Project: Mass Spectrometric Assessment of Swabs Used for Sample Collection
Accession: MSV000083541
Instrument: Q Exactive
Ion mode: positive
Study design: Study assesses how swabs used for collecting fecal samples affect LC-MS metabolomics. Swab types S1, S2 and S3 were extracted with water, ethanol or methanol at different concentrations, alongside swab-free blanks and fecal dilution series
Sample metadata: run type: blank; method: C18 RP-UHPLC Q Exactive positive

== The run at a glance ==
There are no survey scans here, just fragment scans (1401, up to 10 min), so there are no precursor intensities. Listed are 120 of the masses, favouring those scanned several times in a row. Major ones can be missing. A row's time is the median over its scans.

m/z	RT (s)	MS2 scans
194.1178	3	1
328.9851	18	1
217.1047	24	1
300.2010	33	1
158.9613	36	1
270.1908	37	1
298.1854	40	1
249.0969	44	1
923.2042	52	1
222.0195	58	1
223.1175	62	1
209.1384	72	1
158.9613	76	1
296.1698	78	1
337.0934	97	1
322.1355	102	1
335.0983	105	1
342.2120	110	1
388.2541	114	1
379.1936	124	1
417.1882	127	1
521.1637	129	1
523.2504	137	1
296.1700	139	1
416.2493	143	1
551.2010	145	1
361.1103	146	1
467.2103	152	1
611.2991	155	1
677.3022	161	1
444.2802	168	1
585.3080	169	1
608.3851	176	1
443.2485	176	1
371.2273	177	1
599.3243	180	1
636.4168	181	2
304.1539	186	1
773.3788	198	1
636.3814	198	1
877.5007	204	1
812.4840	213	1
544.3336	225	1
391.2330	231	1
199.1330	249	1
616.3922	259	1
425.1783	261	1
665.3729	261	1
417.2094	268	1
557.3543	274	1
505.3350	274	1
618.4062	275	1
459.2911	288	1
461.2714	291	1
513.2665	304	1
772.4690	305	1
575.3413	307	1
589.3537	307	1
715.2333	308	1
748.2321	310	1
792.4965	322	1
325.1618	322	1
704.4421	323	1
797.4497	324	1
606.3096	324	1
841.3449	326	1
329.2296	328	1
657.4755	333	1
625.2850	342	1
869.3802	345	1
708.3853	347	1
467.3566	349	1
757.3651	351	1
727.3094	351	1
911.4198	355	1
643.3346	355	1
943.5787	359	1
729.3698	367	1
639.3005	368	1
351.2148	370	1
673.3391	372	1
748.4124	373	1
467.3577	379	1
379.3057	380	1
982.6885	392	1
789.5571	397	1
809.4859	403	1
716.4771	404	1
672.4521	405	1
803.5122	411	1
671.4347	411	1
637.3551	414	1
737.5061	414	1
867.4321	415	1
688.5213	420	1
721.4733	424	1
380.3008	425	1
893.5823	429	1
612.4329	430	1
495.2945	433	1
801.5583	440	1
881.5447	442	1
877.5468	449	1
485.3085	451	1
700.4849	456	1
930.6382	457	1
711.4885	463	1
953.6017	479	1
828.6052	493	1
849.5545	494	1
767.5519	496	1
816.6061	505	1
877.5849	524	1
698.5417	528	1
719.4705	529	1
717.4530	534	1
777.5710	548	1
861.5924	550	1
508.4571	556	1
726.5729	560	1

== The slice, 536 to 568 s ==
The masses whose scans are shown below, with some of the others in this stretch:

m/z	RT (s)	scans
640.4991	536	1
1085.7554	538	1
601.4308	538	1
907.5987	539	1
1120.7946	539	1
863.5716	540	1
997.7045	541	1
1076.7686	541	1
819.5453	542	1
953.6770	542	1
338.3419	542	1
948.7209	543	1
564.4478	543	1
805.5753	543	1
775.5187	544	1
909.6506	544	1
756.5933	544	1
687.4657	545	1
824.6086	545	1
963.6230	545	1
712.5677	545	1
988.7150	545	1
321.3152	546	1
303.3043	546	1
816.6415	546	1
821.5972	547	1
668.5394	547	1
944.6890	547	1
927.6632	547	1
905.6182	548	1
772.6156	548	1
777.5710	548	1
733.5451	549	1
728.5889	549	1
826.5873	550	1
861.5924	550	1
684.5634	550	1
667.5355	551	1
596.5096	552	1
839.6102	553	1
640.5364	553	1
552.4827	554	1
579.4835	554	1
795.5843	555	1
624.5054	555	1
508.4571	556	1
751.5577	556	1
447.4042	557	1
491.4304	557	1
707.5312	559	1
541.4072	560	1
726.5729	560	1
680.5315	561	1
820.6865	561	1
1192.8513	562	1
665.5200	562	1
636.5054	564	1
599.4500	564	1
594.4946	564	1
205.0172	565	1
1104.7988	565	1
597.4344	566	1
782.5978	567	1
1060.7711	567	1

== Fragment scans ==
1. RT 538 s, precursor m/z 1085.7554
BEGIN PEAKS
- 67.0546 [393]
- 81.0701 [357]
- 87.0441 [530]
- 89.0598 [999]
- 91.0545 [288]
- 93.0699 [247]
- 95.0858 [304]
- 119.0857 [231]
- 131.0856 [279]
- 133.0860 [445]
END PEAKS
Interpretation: Likely formula C54H110O19 ([M+Na]+, ion C54H110NaO19+). Confidence 0.80. Class: Organooxygen compounds. This ion alone may not settle the call.
Assigned peaks:
- 67.0546 = C5H7+
- 81.0701 = C6H9+
- 87.0441 = C4H7O2+
- 89.0598 = C4H9O2+
- 91.0545 = C7H7+
- 93.0699 = C7H9+
- 95.0858 = C7H11+
- 119.0857 = C9H11+
- 131.0856 = C10H11+

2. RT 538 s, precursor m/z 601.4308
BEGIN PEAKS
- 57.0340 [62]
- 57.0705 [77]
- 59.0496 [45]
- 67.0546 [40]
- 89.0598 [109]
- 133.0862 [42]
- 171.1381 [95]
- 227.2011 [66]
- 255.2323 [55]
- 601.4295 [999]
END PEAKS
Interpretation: Formula candidates: C33H61O9+, score 0.79. Top candidate: [M+H]+ of C33H60O9. Assuming C33H61O9+: assigned product ions: 255.2323 C16H31O2+, 227.2011 C14H27O2+, 171.1381 C10H19O2+, 67.0546 C5H7+, 59.0496 C3H7O+, 57.0705 C4H9+, 57.0340 C3H5O+.

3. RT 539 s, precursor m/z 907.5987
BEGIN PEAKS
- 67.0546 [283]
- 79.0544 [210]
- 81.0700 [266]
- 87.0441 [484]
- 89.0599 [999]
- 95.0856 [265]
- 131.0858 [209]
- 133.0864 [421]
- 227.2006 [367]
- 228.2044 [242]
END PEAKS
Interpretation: Small ions: 131.0858 C10H11+, 95.0856 C7H11+, 89.0599 C4H9O2+, 87.0441 C4H7O2+, 81.0700 C6H9+, 79.0544 C6H7+, 67.0546 C5H7+. Often a marker: 89.0599 (polyethylene glycol unit); isomers are possible.

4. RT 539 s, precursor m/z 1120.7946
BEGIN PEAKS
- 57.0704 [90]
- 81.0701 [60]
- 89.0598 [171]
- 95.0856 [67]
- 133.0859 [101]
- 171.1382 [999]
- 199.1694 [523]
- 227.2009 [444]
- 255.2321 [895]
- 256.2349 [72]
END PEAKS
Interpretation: Small ions: 171.1382 C10H19O2+, 95.0856 C7H11+, 89.0598 C4H9O2+, 81.0701 C6H9+, 57.0704 C4H9+. Often a marker: 89.0598 (polyethylene glycol unit); isomers are possible.

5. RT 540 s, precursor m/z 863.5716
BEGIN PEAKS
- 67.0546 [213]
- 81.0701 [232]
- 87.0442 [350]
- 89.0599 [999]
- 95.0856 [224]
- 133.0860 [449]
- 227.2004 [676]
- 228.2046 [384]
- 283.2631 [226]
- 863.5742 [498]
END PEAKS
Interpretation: Small ions: 95.0856 C7H11+, 89.0599 C4H9O2+, 87.0442 C4H7O2+, 81.0701 C6H9+, 67.0546 C5H7+. Often a marker: 89.0599 (polyethylene glycol unit); isomers are possible.

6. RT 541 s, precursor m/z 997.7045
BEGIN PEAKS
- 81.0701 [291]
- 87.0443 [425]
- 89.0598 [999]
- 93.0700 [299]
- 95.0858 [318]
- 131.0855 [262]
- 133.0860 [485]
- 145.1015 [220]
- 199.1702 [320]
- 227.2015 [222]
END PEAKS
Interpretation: Tentative composition C50H102NaO17+. This ion alone may not settle the call. Confidence 0.63.
Assigned peaks:
- 81.0701 = C6H9+
- 87.0443 = C4H7O2+
- 89.0598 = C4H9O2+
- 93.0700 = C7H9+
- 95.0858 = C7H11+
- 131.0855 = C10H11+
- 145.1015 = C11H13+
- 199.1702 = C12H23O2+
- 227.2015 = C14H27O2+

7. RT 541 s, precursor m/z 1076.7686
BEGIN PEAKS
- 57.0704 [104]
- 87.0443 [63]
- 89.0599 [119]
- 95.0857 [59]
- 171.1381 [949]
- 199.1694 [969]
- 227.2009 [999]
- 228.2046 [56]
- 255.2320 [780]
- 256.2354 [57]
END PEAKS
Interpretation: Small ions: 171.1381 C10H19O2+, 95.0857 C7H11+, 89.0599 C4H9O2+, 87.0443 C4H7O2+, 57.0704 C4H9+.

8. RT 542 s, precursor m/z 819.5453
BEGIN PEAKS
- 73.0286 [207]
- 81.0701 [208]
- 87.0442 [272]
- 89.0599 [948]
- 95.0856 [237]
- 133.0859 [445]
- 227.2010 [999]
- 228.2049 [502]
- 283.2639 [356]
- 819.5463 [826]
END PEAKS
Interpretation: Small ions: 95.0856 C7H11+, 89.0599 C4H9O2+, 87.0442 C4H7O2+, 81.0701 C6H9+, 73.0286 C3H5O2+. Often a marker: 89.0599 (polyethylene glycol unit); isomers are possible.

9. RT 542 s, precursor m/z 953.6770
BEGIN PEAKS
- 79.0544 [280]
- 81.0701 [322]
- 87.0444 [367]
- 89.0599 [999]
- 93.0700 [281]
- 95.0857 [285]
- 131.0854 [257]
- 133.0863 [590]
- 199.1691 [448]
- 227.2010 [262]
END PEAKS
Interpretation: Tentative composition C48H98NaO16+. This ion alone may not settle the call. Confidence 0.67.
Assigned peaks:
- 79.0544 = C6H7+
- 81.0701 = C6H9+
- 87.0444 = C4H7O2+
- 89.0599 = C4H9O2+
- 93.0700 = C7H9+
- 95.0857 = C7H11+
- 131.0854 = C10H11+
- 199.1691 = C12H23O2+
- 227.2010 = C14H27O2+

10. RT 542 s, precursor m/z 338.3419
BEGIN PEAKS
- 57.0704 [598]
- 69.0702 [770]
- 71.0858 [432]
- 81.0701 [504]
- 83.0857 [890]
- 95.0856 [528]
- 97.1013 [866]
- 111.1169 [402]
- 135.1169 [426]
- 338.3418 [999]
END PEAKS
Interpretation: Likely formula C22H43NO ([M+H]+, ion C22H44NO+). Confidence 0.95. Class: Fatty Acyls.
Assigned peaks:
- 57.0704 = C4H9+
- 69.0702 = C5H9+
- 71.0858 = C5H11+
- 81.0701 = C6H9+
- 83.0857 = C6H11+
- 95.0856 = C7H11+
- 97.1013 = C7H13+
- 111.1169 = C8H15+
- 135.1169 = C10H15+
- 338.3418 = precursor

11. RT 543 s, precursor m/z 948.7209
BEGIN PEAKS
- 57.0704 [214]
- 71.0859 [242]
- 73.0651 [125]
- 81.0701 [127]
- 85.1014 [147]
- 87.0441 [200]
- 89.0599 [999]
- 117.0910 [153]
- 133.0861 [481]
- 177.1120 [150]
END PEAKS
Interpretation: Likely formula C48H98O16 ([M+NH4]+, ion C48H102NO16+). A better scan would help confirm this. Confidence 0.73.
Assigned peaks:
- 57.0704 = C4H9+
- 71.0859 = C5H11+
- 73.0651 = C4H9O+
- 81.0701 = C6H9+
- 85.1014 = C6H13+
- 87.0441 = C4H7O2+
- 89.0599 = C4H9O2+
- 117.0910 = C6H13O2+
Structure candidates for C48H98O16 [M+NH4]+, most likely first:
- 35% CCCCCCCCCCCCCCCCCCOCCOCCOCCOCCOCCOCCOCCOCCOCCOCCOCCOCCOCCOCCOCCO
- 65% not listed

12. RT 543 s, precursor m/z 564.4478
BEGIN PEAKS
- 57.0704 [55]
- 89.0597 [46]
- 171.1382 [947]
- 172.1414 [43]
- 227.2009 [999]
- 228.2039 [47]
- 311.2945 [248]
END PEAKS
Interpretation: Likely CCCCCCCCCCCC(=O)OCCOCCOCCOCCOCCOC(=O)CCCCCCC or a close isomer (C30H58O8, [M+NH4]+). Confidence 0.71. Class: Glycerolipids.
Assigned peaks:
- 57.0704 = C4H9+
- 171.1382 = C10H19O2+
- 227.2009 = C14H27O2+
- 311.2945 = C20H39O2+

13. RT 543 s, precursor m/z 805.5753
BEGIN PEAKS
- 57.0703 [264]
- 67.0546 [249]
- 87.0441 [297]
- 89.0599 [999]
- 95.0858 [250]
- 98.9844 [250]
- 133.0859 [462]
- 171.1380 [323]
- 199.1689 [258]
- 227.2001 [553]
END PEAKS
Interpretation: Small ions: 171.1380 C10H19O2+, 95.0858 C7H11+, 89.0599 C4H9O2+, 87.0441 C4H7O2+, 67.0546 C5H7+, 57.0703 C4H9+. Often a marker: 89.0599 (polyethylene glycol unit); isomers are possible.

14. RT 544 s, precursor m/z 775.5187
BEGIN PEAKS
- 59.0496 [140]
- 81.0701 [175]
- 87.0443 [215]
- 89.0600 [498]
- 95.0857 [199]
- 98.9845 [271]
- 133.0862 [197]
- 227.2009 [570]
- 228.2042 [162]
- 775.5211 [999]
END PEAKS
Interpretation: Small ions: 95.0857 C7H11+, 89.0600 C4H9O2+, 87.0443 C4H7O2+, 81.0701 C6H9+, 59.0496 C3H7O+. Often a marker: 89.0600 (polyethylene glycol unit); isomers are possible.

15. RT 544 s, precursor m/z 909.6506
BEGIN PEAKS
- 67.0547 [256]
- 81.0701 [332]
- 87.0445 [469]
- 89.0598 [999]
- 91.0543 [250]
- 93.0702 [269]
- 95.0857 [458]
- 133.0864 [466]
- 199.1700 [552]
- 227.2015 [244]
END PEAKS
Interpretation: Likely formula C46H94O15 ([M+Na]+, ion C46H94NaO15+). Confidence 0.87. Class: Organooxygen compounds. This ion alone may not settle the call.
Assigned peaks:
- 67.0547 = C5H7+
- 81.0701 = C6H9+
- 87.0445 = C4H7O2+
- 89.0598 = C4H9O2+
- 91.0543 = C7H7+
- 93.0702 = C7H9+
- 95.0857 = C7H11+
- 199.1700 = C12H23O2+
- 227.2015 = C14H27O2+

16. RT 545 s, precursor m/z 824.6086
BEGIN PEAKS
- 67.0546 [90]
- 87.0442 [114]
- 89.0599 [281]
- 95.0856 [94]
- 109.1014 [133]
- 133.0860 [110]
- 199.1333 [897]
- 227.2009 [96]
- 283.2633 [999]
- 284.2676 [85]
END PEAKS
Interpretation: Small ions: 109.1014 C8H13+, 95.0856 C7H11+, 89.0599 C4H9O2+, 87.0442 C4H7O2+, 67.0546 C5H7+. Often a marker: 89.0599 (polyethylene glycol unit); isomers are possible.

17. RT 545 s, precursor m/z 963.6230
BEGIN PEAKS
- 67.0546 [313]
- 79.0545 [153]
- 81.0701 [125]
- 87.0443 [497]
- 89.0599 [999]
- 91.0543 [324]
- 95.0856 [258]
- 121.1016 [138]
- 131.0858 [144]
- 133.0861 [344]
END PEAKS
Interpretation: Small ions: 131.0858 C10H11+, 121.1016 C9H13+, 95.0856 C7H11+, 91.0543 C7H7+, 89.0599 C4H9O2+, 87.0443 C4H7O2+, 81.0701 C6H9+, 79.0545 C6H7+, 67.0546 C5H7+. Often a marker: 91.0543 (benzyl or tropylium), 89.0599 (polyethylene glycol unit); isomers are possible.

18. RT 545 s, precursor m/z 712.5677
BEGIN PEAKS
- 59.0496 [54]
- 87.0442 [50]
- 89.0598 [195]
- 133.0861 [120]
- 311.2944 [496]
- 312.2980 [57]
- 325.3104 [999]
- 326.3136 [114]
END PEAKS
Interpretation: Small ions: 89.0598 C4H9O2+, 59.0496 C3H7O+. Often a marker: 89.0598 (polyethylene glycol unit); isomers are possible.

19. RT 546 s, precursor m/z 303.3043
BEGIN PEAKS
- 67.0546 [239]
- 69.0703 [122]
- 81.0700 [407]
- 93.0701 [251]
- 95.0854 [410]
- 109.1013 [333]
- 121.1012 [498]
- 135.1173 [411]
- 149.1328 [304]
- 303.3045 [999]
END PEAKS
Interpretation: The ion is C22H39+. Possibly formed in the source. Confidence 0.98.
Assigned peaks:
- 67.0546 = C5H7+
- 69.0703 = C5H9+
- 81.0700 = C6H9+
- 93.0701 = C7H9+
- 95.0854 = C7H11+
- 109.1013 = C8H13+
- 121.1012 = C9H13+
- 135.1173 = C10H15+
- 149.1328 = C11H17+
- 303.3045 = precursor

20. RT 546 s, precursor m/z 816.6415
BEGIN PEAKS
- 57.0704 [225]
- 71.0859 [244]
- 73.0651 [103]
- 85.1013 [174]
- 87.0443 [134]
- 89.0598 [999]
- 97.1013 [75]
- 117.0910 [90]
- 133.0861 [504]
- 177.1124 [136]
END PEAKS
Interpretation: Likely formula C42H86O13 ([M+NH4]+, ion C42H90NO13+). Confidence 0.97. Class: Organooxygen compounds.
Assigned peaks:
- 57.0704 = C4H9+
- 71.0859 = C5H11+
- 73.0651 = C4H9O+
- 85.1013 = C6H13+
- 87.0443 = C4H7O2+
- 89.0598 = C4H9O2+
- 97.1013 = C7H13+
- 117.0910 = C6H13O2+
Structure candidates for C42H86O13 [M+NH4]+, most likely first:
- 49% CCCCCCCCCCCCCCCCCCOCCOCCOCCOCCOCCOCCOCCOCCOCCOCCOCCOCCO
- 51% not listed

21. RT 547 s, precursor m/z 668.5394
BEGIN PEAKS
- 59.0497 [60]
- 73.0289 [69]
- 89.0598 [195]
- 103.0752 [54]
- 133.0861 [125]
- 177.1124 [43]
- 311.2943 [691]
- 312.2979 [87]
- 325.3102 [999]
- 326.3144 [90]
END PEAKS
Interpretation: Tentative composition C36H75O10+. Confidence 0.89. Class: Organooxygen compounds. What was isolated is the M+1 isotope of that ion.

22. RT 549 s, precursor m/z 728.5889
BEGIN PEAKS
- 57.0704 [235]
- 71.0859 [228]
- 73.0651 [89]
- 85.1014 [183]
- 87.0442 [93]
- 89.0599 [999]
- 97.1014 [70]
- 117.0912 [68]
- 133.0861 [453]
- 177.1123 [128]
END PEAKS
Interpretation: [M+NH4]+ of C38H78O11; a weak lead is CCCCCCCCCCCCCCCCCCOCCOCCOCCOCCOCCOCCOCCOCCOCCOCCO or something close to it. Confidence 0.50. Class: Organooxygen compounds.
Assigned peaks:
- 57.0704 = C4H9+
- 71.0859 = C5H11+
- 73.0651 = C4H9O+
- 85.1014 = C6H13+
- 87.0442 = C4H7O2+
- 97.1014 = C7H13+
- 117.0912 = C6H13O2+

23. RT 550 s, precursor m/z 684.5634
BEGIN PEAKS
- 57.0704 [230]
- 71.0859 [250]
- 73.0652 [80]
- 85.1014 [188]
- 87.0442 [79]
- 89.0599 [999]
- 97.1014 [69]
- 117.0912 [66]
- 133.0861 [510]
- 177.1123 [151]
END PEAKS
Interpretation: [M+NH4]+ of C36H74O10; a weak lead is CCCCCCCCCCCCCCCCCCOCCOCCOCCOCCOCCOCCOCCOCCOCCO or something close to it. Confidence 0.55. Class: Organooxygen compounds.
Assigned peaks:
- 57.0704 = C4H9+
- 71.0859 = C5H11+
- 73.0652 = C4H9O+
- 85.1014 = C6H13+
- 87.0442 = C4H7O2+
- 97.1014 = C7H13+
- 117.0912 = C6H13O2+

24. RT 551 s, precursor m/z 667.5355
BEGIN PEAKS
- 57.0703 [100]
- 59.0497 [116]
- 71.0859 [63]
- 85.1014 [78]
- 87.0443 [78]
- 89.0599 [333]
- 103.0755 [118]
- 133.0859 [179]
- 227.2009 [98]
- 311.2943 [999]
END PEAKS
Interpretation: Comes out with scan 23, and the two masses fit one molecule, C36H74O10, as [M+NH4]+ there and [M+H]+ here. That would make the ion C36H75O10+.
Assigned peaks:
- 57.0703 = C4H9+
- 59.0497 = C3H7O+
- 71.0859 = C5H11+
- 85.1014 = C6H13+
- 87.0443 = C4H7O2+
- 103.0755 = C5H11O2+
- 227.2009 = C14H27O2+
- 311.2943 = C20H39O2+

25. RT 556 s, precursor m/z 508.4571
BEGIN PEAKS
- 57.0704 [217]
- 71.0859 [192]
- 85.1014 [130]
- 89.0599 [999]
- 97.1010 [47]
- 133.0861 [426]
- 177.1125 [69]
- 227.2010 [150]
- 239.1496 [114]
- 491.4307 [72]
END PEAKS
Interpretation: Likely formula C28H58O6 ([M+NH4]+, ion C28H62NO6+). Confidence 0.92. Class: Organooxygen compounds.
Assigned peaks:
- 57.0704 = C4H9+
- 71.0859 = C5H11+
- 85.1014 = C6H13+
- 97.1010 = C7H13+
- 227.2010 = C14H27O2+
- 239.1496 = C10H23O6+
- 491.4307 = C28H59O6+ (NH3 lost)
Structure candidates for C28H58O6 [M+NH4]+, most likely first:
- 49% 2-[2-[2-[2-(2-octadecoxyethoxy)ethoxy]ethoxy]ethoxy]ethanol, CCCCCCCCCCCCCCCCCCOCCOCCOCCOCCOCCO
- 51% not listed

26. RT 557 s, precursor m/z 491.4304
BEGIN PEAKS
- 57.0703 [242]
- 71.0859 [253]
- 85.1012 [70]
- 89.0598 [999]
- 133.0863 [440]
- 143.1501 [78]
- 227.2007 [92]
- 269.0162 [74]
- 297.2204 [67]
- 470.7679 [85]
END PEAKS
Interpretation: Elutes with scan 25, and together they fit one molecule, C28H58O6, as [M+NH4]+ there and [M+H]+ here. The ion is then C28H59O6+.
Assigned peaks:
- 57.0703 = C4H9+
- 71.0859 = C5H11+
- 85.1012 = C6H13+
- 227.2007 = C14H27O2+

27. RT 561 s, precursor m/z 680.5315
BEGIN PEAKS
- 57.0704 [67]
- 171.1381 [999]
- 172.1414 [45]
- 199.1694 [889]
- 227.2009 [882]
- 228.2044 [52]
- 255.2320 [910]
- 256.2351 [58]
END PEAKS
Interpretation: Likely formula C36H70O10 ([M+NH4]+, ion C36H74NO10+). Confidence 0.98.
Assigned peaks:
- 57.0704 = C4H9+
- 171.1381 = C10H19O2+
- 199.1694 = C12H23O2+
- 227.2009 = C14H27O2+
- 255.2320 = C16H31O2+
Structure candidates for C36H70O10 [M+NH4]+, most likely first:
- 20% CCCCCCCCCCCCCC(=O)OCCOCCOCCOCCOCCOCCOCCOC(=O)CCCCCCC (in silico)
- 80% not listed

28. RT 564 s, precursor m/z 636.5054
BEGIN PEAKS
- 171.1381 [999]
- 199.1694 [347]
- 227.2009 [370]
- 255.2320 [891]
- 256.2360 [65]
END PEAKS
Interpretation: Likely formula C34H66O9 ([M+NH4]+, ion C34H70NO9+). Confidence 0.98.
Assigned peaks:
- 171.1381 = C10H19O2+
- 199.1694 = C12H23O2+
- 227.2009 = C14H27O2+
- 255.2320 = C16H31O2+
Structure candidates for C34H66O9 [M+NH4]+, most likely first:
- 20% CCCCCCCCCCCCCC(=O)OCCOCCOCCOCCOCCOCCOC(=O)CCCCCCC (in silico)
- 3% CCCCCCCCCCCC(=O)OCCOCCOCCOCCOCCOCCOC(=O)CCCCCCCCC
- 77% not listed

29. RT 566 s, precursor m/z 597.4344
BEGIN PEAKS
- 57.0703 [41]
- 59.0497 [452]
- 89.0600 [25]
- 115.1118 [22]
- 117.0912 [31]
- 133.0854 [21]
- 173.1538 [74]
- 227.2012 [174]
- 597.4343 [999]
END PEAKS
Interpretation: Likely formula C32H62O8 ([M+Na]+, ion C32H62NaO8+). This ion alone may not settle the call. Confidence 0.77.
Assigned peaks:
- 57.0703 = C4H9+
- 59.0497 = C3H7O+
- 115.1118 = C7H15O+
- 117.0912 = C6H13O2+
- 173.1538 = C10H21O2+
- 227.2012 = C14H27O2+
- 597.4343 = precursor

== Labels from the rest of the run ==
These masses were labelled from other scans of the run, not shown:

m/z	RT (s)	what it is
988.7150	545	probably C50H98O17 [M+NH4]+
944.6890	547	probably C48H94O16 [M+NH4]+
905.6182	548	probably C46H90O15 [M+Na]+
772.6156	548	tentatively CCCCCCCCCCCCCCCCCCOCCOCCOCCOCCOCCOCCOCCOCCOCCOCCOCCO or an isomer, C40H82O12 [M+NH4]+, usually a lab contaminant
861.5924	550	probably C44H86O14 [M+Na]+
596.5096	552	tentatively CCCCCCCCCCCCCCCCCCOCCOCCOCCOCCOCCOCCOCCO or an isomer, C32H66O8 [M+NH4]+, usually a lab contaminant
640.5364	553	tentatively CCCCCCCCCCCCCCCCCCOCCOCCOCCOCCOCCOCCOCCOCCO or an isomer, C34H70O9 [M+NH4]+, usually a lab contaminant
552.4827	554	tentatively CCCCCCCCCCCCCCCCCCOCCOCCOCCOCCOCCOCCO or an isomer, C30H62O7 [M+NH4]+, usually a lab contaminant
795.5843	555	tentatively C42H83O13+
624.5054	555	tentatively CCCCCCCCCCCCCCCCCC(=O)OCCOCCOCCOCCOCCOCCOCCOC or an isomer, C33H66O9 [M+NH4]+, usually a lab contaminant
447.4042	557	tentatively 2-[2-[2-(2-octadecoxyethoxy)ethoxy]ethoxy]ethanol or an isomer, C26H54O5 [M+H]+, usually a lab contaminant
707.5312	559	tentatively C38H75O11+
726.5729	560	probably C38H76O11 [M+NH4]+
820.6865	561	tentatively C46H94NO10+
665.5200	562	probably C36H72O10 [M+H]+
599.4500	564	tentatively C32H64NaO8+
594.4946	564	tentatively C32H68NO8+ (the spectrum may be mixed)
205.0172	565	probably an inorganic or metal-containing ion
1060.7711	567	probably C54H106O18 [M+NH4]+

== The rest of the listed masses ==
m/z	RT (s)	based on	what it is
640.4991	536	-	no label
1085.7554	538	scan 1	probably C54H110O19 [M+Na]+
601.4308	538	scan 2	no label
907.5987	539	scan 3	no label
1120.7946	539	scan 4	no label
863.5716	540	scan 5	no label
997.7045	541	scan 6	tentatively C50H102NaO17+
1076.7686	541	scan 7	no label
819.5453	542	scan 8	no label
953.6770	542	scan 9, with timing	probably [M+Na]+ of the molecule that gives 948.7209 (C48H98O16)
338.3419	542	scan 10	probably C22H43NO [M+H]+
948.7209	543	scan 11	probably C48H98O16 [M+NH4]+
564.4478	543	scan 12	likely CCCCCCCCCCCC(=O)OCCOCCOCCOCCOCCOC(=O)CCCCCCC or an isomer, C30H58O8 [M+NH4]+, usually a lab contaminant
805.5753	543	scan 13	no label
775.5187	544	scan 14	no label
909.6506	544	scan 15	probably C46H94O15 [M+Na]+
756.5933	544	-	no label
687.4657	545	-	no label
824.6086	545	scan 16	no label
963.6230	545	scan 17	no label
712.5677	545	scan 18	no label
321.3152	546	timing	probably [M+H-NH3]+ of the molecule that gives 338.3419 (C22H43NO)
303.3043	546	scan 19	C22H39+
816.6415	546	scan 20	probably C42H86O13 [M+NH4]+, in a PEG-type series, so probably a contaminant
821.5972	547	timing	probably [M+Na]+ of the molecule that gives 816.6415 (C42H86O13), in a PEG-type series, so probably a contaminant
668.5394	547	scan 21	perhaps an isotope peak of C36H75O10+
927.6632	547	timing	probably [M+H]+ of the molecule that gives 944.6890 (C48H94O16)
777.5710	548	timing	probably [M+Na]+ of the molecule that gives 772.6156 (C40H82O12), usually a lab contaminant
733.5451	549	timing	probably [M+Na]+ of the molecule that gives 728.5889 (C38H78O11), usually a lab contaminant
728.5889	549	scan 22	tentatively CCCCCCCCCCCCCCCCCCOCCOCCOCCOCCOCCOCCOCCOCCOCCOCCO or an isomer, C38H78O11 [M+NH4]+, usually a lab contaminant
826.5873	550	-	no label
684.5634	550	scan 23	tentatively CCCCCCCCCCCCCCCCCCOCCOCCOCCOCCOCCOCCOCCOCCOCCO or an isomer, C36H74O10 [M+NH4]+, usually a lab contaminant
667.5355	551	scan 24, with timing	probably [M+H]+ of the molecule that gives 684.5634 (C36H74O10), usually a lab contaminant
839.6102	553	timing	probably [M+H]+ of the molecule that gives 861.5924 (C44H86O14)
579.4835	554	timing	probably [M+H]+ of the molecule that gives 596.5096 (tentatively CCCCCCCCCCCCCCCCCCOCCOCCOCCOCCOCCOCCOCCO or an isomer), usually a lab contaminant
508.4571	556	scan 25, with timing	probably [M+NH4]+ of the molecule that gives 491.4304 (C28H58O6)
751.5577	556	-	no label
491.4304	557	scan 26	probably C28H58O6 [M+H]+
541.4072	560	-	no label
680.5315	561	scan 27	probably C36H70O10 [M+NH4]+
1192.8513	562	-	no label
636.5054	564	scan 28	probably C34H66O9 [M+NH4]+
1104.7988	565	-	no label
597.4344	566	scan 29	probably C32H62O8 [M+Na]+
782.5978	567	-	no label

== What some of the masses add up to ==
- At 542 s, 2 masses probably come from one molecule, C22H43NO: 338.3419 [M+H]+ and 321.3152 [M+H-NH3]+.
- At 543 s, 2 masses probably come from one molecule, C48H98O16: 948.7209 [M+NH4]+ and 953.6770 [M+Na]+.
- At 546 s, 2 masses probably come from one molecule, C42H86O13, in a PEG-type series, so probably a contaminant: 816.6415 [M+NH4]+ and 821.5972 [M+Na]+.
- At 547 s, 2 masses probably come from one molecule, C48H94O16: 944.6890 [M+NH4]+ and 927.6632 [M+H]+.
- At 548 s, 2 masses probably come from one molecule, tentatively CCCCCCCCCCCCCCCCCCOCCOCCOCCOCCOCCOCCOCCOCCOCCOCCOCCO or an isomer (C40H82O12), usually a lab contaminant: 772.6156 [M+NH4]+ and 777.5710 [M+Na]+.
- At 549 s, 2 masses probably come from one molecule, tentatively CCCCCCCCCCCCCCCCCCOCCOCCOCCOCCOCCOCCOCCOCCOCCOCCO or an isomer (C38H78O11), usually a lab contaminant: 728.5889 [M+NH4]+ and 733.5451 [M+Na]+.
- At 550 s, 2 masses probably come from one molecule, C44H86O14: 861.5924 [M+Na]+ and 839.6102 [M+H]+.
- At 550 s, 2 masses probably come from one molecule, tentatively CCCCCCCCCCCCCCCCCCOCCOCCOCCOCCOCCOCCOCCOCCOCCO or an isomer (C36H74O10), usually a lab contaminant: 684.5634 [M+NH4]+ and 667.5355 [M+H]+.
- At 552 s, 2 masses probably come from one molecule, tentatively CCCCCCCCCCCCCCCCCCOCCOCCOCCOCCOCCOCCOCCO or an isomer (C32H66O8), usually a lab contaminant: 596.5096 [M+NH4]+ and 579.4835 [M+H]+.
- At 557 s, 2 masses probably come from one molecule, C28H58O6: 491.4304 [M+H]+ and 508.4571 [M+NH4]+.